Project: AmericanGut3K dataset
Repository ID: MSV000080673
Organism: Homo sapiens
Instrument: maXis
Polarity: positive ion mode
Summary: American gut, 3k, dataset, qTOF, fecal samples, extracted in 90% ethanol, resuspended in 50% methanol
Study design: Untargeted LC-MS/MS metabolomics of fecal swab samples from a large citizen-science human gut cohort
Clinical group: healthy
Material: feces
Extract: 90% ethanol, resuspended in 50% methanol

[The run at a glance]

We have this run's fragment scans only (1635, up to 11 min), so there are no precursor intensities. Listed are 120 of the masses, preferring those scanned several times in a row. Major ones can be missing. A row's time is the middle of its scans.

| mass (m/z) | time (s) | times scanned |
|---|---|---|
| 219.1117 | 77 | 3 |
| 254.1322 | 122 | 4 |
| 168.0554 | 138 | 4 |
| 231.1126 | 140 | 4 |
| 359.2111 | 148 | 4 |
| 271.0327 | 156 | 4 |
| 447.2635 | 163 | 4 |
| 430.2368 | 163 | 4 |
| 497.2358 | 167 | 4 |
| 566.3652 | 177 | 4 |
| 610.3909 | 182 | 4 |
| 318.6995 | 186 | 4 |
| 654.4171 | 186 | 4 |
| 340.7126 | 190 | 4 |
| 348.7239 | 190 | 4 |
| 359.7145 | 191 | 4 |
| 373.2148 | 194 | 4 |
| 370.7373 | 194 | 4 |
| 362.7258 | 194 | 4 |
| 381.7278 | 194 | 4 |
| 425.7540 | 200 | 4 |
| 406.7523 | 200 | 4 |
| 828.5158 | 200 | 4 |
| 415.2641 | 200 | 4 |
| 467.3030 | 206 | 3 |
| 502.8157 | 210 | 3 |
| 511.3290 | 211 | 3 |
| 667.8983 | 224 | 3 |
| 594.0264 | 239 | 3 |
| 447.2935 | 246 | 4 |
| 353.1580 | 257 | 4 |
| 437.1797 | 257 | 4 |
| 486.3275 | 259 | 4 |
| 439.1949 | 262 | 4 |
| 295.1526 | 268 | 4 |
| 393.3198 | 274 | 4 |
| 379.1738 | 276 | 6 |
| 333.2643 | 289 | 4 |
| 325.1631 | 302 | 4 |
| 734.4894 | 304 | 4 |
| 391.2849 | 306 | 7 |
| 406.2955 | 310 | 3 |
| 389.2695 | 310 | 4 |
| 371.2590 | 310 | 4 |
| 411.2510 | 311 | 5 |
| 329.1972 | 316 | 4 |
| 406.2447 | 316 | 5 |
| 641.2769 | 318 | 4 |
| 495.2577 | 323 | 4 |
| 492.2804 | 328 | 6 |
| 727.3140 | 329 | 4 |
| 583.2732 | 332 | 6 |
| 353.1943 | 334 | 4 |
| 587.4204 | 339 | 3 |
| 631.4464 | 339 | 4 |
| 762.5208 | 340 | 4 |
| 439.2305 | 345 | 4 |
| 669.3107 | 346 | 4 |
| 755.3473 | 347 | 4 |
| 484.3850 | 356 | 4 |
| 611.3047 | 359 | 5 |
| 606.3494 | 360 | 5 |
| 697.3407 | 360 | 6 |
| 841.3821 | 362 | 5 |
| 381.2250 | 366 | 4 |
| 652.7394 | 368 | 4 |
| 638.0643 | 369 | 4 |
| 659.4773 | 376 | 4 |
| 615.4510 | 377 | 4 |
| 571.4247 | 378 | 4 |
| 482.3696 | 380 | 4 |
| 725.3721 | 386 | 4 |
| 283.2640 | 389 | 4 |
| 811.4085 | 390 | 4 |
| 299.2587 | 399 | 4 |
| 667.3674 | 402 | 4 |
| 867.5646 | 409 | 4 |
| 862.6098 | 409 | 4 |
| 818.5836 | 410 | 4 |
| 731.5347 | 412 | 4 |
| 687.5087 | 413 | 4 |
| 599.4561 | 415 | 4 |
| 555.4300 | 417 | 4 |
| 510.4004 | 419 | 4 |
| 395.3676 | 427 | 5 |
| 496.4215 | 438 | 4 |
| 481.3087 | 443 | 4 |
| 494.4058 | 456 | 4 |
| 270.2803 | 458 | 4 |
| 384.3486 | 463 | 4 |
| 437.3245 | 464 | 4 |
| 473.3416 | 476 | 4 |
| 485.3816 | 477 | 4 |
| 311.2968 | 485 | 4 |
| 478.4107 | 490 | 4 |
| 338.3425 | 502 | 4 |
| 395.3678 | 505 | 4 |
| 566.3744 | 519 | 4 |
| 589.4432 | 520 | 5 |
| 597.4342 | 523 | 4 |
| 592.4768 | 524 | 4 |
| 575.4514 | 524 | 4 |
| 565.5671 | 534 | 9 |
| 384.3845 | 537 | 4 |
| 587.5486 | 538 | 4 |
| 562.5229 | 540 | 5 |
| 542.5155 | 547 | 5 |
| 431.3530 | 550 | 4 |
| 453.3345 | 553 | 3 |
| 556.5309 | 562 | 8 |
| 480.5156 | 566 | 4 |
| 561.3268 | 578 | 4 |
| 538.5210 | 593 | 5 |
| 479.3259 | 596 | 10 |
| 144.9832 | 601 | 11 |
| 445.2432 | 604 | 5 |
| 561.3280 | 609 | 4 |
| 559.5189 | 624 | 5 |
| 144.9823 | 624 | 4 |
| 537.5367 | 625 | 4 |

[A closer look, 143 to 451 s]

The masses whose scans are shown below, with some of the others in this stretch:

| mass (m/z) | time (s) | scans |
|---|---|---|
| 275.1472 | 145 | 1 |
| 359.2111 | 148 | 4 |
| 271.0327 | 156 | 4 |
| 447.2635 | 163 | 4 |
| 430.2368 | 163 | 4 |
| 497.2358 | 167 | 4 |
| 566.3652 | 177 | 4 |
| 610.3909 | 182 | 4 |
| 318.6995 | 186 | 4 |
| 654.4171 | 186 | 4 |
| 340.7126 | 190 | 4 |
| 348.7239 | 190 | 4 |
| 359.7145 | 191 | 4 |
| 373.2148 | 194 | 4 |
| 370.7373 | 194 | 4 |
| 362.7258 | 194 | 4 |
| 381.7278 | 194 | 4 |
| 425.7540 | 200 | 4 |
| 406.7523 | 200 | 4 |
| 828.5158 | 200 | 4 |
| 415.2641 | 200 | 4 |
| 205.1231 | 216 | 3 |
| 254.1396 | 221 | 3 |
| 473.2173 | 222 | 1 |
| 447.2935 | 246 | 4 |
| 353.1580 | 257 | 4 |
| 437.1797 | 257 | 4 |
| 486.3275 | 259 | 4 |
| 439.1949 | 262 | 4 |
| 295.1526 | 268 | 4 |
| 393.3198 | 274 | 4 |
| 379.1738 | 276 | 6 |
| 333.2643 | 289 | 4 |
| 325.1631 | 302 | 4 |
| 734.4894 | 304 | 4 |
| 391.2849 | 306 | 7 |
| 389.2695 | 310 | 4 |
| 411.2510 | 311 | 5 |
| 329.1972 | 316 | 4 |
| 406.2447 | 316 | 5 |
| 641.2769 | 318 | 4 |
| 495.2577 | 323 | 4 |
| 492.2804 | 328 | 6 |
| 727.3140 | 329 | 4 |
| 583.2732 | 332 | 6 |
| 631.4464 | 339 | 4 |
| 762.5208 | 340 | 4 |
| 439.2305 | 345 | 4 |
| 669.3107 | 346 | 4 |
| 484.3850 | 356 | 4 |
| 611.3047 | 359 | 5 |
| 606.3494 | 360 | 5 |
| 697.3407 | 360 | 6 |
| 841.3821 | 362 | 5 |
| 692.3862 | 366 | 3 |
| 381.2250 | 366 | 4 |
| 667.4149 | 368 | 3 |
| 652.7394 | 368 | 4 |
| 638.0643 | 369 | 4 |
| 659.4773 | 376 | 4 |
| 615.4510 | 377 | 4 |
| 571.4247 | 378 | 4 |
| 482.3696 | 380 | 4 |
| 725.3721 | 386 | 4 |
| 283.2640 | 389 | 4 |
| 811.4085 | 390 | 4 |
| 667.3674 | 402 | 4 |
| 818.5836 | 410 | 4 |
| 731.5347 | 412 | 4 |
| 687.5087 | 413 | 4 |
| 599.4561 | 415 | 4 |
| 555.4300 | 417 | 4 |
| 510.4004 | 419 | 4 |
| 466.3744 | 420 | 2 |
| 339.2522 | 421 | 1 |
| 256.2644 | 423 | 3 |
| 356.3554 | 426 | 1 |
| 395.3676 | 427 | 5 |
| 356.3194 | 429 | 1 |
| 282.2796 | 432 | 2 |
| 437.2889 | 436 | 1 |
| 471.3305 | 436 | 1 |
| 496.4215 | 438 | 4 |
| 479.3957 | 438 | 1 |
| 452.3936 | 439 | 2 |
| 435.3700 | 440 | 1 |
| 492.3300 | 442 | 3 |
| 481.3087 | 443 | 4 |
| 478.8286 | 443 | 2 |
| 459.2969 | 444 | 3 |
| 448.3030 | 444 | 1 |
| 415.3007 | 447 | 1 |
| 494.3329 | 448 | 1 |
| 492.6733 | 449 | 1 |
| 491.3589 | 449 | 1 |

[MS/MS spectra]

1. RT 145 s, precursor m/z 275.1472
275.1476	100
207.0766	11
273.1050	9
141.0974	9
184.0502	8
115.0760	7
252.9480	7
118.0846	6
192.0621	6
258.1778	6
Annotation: Tentative composition C12H20N4NaO2+. This ion alone may not settle the call.
Fragment ions: 275.1476 precursor; 192.0621 C6H9N4NaO2+•; 115.0760 C6H11O2+

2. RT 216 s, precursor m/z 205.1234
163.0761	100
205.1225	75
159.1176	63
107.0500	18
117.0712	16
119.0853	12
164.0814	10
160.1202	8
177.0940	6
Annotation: Precursor loses C3H6 to 163.0761, CH2O2 to 159.1176. By mass alone: 119.0853 C9H11+.

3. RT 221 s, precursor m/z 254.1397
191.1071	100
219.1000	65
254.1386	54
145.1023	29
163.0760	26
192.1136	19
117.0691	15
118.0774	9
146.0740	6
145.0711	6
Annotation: [M+NH4]+ of C13H16O4, probably Ibuprofen carboxy acid, CC(Cc1ccc(C(C)C(=O)O)cc1)C(=O)O. Likely class: Phenylpropanoic acids.
Possible structures for C13H16O4 [M+NH4]+ (probability): Ibuprofen carboxy acid, CC(Cc1ccc(C(C)C(=O)O)cc1)C(=O)O 89%; other 11%
Fragment ions: 254.1386 precursor; 219.1000 C13H15O3+; 192.1136 C12H16O2+•; 191.1071 C12H15O2+; 163.0760 C10H11O2+; 117.0691 C9H9+

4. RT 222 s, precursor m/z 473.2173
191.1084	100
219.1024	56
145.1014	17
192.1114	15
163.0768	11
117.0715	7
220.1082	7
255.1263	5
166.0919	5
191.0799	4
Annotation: Elutes with scan 3, and the two masses fit one molecule, C13H16O4, as [M+NH4]+ there and [2M+H]+ here. That would make the ion C26H33O8+.

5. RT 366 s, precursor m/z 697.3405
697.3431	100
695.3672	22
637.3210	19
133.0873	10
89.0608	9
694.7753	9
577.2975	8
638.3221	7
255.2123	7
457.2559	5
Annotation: Tentative composition C33H54NaO14+. A better scan would help confirm this.

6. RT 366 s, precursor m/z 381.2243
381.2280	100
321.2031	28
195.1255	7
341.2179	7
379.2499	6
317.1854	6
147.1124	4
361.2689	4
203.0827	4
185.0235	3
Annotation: Precursor loses C2H4O2 to 321.2031. By mass alone: 147.1124 C6H15N2O2+.

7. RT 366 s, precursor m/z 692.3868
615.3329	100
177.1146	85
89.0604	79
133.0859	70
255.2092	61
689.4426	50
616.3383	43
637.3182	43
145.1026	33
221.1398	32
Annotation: Tentative composition C33H58NO14+.
Fragment ions: 615.3329 C31H51O12+; 255.2092 C19H27+; 221.1398 C13H19NO2+•; 89.0604 C4H9O2+

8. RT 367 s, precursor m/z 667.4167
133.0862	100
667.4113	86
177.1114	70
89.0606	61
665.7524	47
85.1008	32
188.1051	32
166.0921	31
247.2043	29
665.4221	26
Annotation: By mass alone: 85.1008 C6H13+.

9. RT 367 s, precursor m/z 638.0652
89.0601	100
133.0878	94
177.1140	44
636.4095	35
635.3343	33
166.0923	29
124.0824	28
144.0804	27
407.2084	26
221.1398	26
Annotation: By mass alone: 144.0804 C10H10N+, 89.0601 C4H9O2+. Possible markers: 89.0601 (polyethylene glycol unit).

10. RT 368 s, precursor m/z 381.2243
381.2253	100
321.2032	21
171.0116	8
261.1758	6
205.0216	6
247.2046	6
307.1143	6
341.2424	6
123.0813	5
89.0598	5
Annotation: Tentative composition C19H34NaO6+.

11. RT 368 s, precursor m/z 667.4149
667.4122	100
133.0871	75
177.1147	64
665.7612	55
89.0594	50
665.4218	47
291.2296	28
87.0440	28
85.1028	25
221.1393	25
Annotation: By mass alone: 89.0594 C4H9O2+, 87.0440 C4H7O2+. Possible markers: 89.0594 (polyethylene glycol unit).

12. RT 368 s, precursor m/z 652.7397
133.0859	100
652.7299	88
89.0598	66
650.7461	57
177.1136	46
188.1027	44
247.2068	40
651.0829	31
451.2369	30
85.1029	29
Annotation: By mass alone: 89.0598 C4H9O2+. Possible markers: 89.0598 (polyethylene glycol unit).

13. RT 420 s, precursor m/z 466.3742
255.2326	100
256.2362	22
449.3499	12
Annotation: Tentatively CCCCCCCCCCCCCC(=O)OCCOCCOCCOCCOCCO or a related isomer (C24H48O7, [M+NH4]+). Likely class: Fatty Acyls.
Fragment ions: 255.2326 C16H31O2+

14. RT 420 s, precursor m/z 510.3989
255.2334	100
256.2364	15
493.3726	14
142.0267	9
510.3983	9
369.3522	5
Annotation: Tentative composition C26H56NO8+. The call may need more than this one scan.

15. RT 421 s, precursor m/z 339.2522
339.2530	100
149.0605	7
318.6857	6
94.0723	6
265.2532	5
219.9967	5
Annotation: Tentative composition C20H35O4+.

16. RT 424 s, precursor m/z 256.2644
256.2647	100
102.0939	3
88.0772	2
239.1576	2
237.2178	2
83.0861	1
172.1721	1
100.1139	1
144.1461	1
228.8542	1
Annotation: Likely formula C16H33NO ([M+H]+, ion C16H34NO+).

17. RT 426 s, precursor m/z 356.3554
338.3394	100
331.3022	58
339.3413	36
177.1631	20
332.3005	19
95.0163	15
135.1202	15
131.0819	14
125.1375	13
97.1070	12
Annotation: Unassigned.

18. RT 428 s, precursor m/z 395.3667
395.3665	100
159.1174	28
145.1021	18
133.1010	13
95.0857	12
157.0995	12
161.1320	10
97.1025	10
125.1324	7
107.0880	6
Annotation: Tentative composition C29H47+. A better scan would help confirm this.

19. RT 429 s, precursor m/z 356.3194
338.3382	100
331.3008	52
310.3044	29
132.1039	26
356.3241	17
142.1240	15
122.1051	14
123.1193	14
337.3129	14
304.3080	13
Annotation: Unassigned.

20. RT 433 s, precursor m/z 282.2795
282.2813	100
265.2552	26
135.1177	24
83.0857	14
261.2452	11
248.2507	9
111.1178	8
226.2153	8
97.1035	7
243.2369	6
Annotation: By mass alone: 83.0857 C6H11+.

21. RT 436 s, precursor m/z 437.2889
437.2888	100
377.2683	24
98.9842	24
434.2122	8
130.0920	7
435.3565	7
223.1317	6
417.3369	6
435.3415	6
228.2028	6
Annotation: Tentative composition C23H42NaO6+. A better scan would help confirm this.

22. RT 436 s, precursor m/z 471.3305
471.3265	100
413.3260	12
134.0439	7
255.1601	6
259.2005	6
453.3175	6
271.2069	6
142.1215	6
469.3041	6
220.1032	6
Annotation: Precursor loses H2O to 453.3175.

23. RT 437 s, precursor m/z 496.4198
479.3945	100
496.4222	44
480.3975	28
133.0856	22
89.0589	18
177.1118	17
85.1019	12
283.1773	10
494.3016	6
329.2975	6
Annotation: Tentatively 3,6,9,12,15,18-Hexaoxadotriacontan-1-ol, CCCCCCCCCCCCCCOCCOCCOCCOCCOCCOCCO or a related isomer (C26H54O7, [M+NH4]+). Likely class: Organooxygen compounds.
Fragment ions: 496.4222 precursor; 479.3945 C26H55O7+; 85.1019 C6H13+

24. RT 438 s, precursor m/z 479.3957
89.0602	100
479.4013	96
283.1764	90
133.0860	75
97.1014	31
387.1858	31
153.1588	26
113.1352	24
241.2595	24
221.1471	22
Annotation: Appears at about the same time as scan 23, and the two masses fit one molecule, C26H54O7, as [M+NH4]+ there and [M+H]+ here. So this ion is probably C26H55O7+.

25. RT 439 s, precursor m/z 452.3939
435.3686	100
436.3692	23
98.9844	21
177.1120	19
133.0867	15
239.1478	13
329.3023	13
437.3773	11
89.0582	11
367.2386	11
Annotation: Likely formula C24H50O6 ([M+NH4]+, ion C24H54NO6+). Likely class: Organooxygen compounds. A better scan would help confirm this.
Possible structures for C24H50O6 [M+NH4]+ (probability): CCCCCCCCCCCCCCOCCOCCOCCOCCOCCO 47%; other 53%
Fragment ions: 435.3686 C24H51O6+; 239.1478 C10H23O6+

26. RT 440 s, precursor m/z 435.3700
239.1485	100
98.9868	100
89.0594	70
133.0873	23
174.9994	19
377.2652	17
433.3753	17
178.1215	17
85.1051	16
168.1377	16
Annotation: Appears at about the same time as scan 25, and the two masses fit one molecule, C24H50O6, as [M+NH4]+ there and [M+H]+ here. Without that clue: By mass alone: 89.0594 C4H9O2+. Possible markers: 89.0594 (polyethylene glycol unit).

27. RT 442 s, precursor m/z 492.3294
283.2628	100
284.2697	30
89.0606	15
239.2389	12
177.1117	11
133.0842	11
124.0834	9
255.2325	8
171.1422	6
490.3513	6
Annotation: Tentative composition C28H46NO6+. A better scan would help confirm this.
Fragment ions: 283.2628 C18H35O2+; 255.2325 C16H31O2+

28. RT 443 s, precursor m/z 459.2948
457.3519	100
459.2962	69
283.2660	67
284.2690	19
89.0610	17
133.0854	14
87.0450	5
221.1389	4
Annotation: Tentative composition C24H43O8+. A better scan would help confirm this.

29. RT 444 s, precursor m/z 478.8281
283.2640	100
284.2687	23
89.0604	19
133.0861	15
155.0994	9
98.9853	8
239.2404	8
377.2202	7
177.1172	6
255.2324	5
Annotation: By mass alone: 89.0604 C4H9O2+. Possible markers: 89.0604 (polyethylene glycol unit).

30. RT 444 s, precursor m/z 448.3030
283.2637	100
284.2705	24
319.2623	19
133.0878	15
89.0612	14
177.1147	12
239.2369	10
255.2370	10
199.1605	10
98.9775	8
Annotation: Tentative composition C26H42NO5+. A better scan would help confirm this.
Fragment ions: 319.2623 C21H35O2+; 283.2637 C18H35O2+; 239.2369 C16H31O+

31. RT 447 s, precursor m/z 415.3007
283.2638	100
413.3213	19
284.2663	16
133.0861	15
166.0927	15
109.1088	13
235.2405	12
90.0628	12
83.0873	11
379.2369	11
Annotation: No annotation.

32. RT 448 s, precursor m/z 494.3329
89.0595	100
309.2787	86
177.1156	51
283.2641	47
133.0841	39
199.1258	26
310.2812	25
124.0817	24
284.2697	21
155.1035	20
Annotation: By mass alone: 89.0595 C4H9O2+. Possible markers: 89.0595 (polyethylene glycol unit).

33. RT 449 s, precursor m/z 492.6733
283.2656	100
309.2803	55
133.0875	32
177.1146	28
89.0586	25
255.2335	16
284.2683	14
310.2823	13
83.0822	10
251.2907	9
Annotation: By mass alone: 89.0586 C4H9O2+. Possible markers: 89.0586 (polyethylene glycol unit).

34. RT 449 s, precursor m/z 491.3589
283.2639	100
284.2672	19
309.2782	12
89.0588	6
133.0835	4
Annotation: Tentatively CCCCCCCCCCCCCCCC(=O)OCCOCCOCCOCCOCC(=O)O or a related isomer (C26H50O8, [M+H]+). A better scan would help confirm this.
Fragment ions: 309.2782 C20H37O2+; 283.2639 C18H35O2+; 89.0588 C4H9O2+

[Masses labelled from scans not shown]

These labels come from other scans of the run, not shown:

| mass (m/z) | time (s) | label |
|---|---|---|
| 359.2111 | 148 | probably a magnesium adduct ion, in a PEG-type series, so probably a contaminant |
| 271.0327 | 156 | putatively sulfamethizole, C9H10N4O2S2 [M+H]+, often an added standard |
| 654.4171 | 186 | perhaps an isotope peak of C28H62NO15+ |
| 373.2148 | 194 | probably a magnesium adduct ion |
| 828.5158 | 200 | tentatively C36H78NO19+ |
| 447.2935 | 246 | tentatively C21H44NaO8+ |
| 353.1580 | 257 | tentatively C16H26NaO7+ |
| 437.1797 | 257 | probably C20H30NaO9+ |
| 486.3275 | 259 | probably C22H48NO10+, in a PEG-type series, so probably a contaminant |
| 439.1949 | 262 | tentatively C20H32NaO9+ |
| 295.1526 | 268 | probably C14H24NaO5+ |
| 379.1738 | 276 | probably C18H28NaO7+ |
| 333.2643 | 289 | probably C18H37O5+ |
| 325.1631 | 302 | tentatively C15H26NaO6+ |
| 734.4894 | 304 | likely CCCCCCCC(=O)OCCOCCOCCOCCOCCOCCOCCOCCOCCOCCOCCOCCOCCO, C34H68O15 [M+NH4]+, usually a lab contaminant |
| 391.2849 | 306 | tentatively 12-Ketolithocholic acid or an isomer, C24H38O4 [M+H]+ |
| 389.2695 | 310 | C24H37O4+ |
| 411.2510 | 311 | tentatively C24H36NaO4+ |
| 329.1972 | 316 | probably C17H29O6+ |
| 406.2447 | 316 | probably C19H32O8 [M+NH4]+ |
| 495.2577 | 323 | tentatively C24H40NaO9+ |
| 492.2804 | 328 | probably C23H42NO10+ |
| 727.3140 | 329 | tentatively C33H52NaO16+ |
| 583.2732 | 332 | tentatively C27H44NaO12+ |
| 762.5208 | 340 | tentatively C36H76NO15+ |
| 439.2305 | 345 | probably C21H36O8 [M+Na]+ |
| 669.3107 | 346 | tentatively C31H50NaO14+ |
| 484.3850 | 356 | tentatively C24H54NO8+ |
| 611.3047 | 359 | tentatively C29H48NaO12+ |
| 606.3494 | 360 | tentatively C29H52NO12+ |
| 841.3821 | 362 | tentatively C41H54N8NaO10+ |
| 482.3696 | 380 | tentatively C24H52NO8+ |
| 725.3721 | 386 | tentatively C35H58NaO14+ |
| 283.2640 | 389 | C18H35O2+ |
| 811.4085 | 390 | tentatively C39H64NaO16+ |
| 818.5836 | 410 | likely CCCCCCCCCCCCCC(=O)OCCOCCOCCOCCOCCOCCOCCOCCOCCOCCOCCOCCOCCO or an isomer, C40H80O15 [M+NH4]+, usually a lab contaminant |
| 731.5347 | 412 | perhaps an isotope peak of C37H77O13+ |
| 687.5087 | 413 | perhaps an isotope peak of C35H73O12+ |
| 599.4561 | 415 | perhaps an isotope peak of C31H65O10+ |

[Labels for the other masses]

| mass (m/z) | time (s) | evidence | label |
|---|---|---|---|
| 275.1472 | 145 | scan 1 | tentatively C12H20N4NaO2+ |
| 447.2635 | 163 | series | probably an ethoxylated polymer, in a series with steps of C2H4O |
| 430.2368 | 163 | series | probably an ethoxylated polymer, in a series with steps of C2H4O |
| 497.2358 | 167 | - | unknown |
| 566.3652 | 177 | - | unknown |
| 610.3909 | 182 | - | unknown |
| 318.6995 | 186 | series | probably an ethoxylated polymer, in a series with steps of C2H4O |
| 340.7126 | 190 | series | probably an ethoxylated polymer, in a series with steps of C2H4O |
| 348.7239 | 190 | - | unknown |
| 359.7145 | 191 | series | probably an ethoxylated polymer, in a series with steps of C2H4O |
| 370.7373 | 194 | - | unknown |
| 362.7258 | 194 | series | probably an ethoxylated polymer, in a series with steps of C2H4O |
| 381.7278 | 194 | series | probably an ethoxylated polymer, in a series with steps of C2H4O |
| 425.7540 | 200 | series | probably an ethoxylated polymer, in a series with steps of C2H4O |
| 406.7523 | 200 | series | probably an ethoxylated polymer, in a series with steps of C2H4O |
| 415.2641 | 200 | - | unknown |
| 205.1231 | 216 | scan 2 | unknown |
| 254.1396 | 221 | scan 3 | likely Ibuprofen carboxy acid, C13H16O4 [M+NH4]+ |
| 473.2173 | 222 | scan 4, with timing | probably [2M+H]+ of the molecule that gives 254.1396 (likely Ibuprofen carboxy acid) |
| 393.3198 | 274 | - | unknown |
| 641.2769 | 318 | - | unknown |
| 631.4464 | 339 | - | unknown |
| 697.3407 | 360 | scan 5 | tentatively C33H54NaO14+ |
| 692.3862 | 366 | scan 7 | tentatively C33H58NO14+ |
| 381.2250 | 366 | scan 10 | tentatively C19H34NaO6+ |
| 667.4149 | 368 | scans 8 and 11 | unknown |
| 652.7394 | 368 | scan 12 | unknown |
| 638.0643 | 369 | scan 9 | unknown |
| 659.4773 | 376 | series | probably an ethoxylated polymer, in a series with steps of C2H4O |
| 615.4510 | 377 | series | probably an ethoxylated polymer, in a series with steps of C2H4O |
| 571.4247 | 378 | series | probably an ethoxylated polymer, in a series with steps of C2H4O |
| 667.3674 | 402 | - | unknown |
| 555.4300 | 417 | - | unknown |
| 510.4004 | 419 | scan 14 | tentatively C26H56NO8+ |
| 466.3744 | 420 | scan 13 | tentatively CCCCCCCCCCCCCC(=O)OCCOCCOCCOCCOCCO or an isomer, C24H48O7 [M+NH4]+, usually a lab contaminant |
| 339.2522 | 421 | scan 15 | tentatively C20H35O4+ |
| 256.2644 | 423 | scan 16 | probably C16H33NO [M+H]+ |
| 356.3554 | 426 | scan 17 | unknown |
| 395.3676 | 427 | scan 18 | tentatively C29H47+ |
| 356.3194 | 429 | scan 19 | unknown |
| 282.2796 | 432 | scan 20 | unknown |
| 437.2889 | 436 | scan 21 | tentatively C23H42NaO6+ |
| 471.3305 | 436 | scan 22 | unknown |
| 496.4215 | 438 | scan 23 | tentatively 3,6,9,12,15,18-Hexaoxadotriacontan-1-ol or an isomer, C26H54O7 [M+NH4]+, usually a lab contaminant |
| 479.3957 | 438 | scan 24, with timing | probably [M+H]+ of the molecule that gives 496.4215 (tentatively 3,6,9,12,15,18-Hexaoxadotriacontan-1-ol or an isomer), usually a lab contaminant |
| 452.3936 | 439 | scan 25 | probably C24H50O6 [M+NH4]+ |
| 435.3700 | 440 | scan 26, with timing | probably [M+H]+ of the molecule that gives 452.3936 (C24H50O6) |
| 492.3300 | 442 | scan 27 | tentatively C28H46NO6+ |
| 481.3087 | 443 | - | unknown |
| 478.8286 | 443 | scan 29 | unknown |
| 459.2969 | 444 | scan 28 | tentatively C24H43O8+ |
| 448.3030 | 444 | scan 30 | tentatively C26H42NO5+ |
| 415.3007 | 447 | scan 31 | unknown |
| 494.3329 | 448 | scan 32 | unknown |
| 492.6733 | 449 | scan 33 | unknown |
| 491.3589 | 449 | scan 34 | tentatively CCCCCCCCCCCCCCCC(=O)OCCOCCOCCOCCOCC(=O)O or an isomer, C26H50O8 [M+H]+, usually a lab contaminant |

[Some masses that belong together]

- At 221 s, 2 masses probably come from one molecule, likely Ibuprofen carboxy acid (C13H16O4): 254.1396 [M+NH4]+ and 473.2173 [2M+H]+.
- At 438 s, 2 masses probably come from one molecule, tentatively 3,6,9,12,15,18-Hexaoxadotriacontan-1-ol or an isomer (C26H54O7), usually a lab contaminant: 496.4215 [M+NH4]+ and 479.3957 [M+H]+.
- At 439 s, 2 masses probably come from one molecule, C24H50O6: 452.3936 [M+NH4]+ and 435.3700 [M+H]+.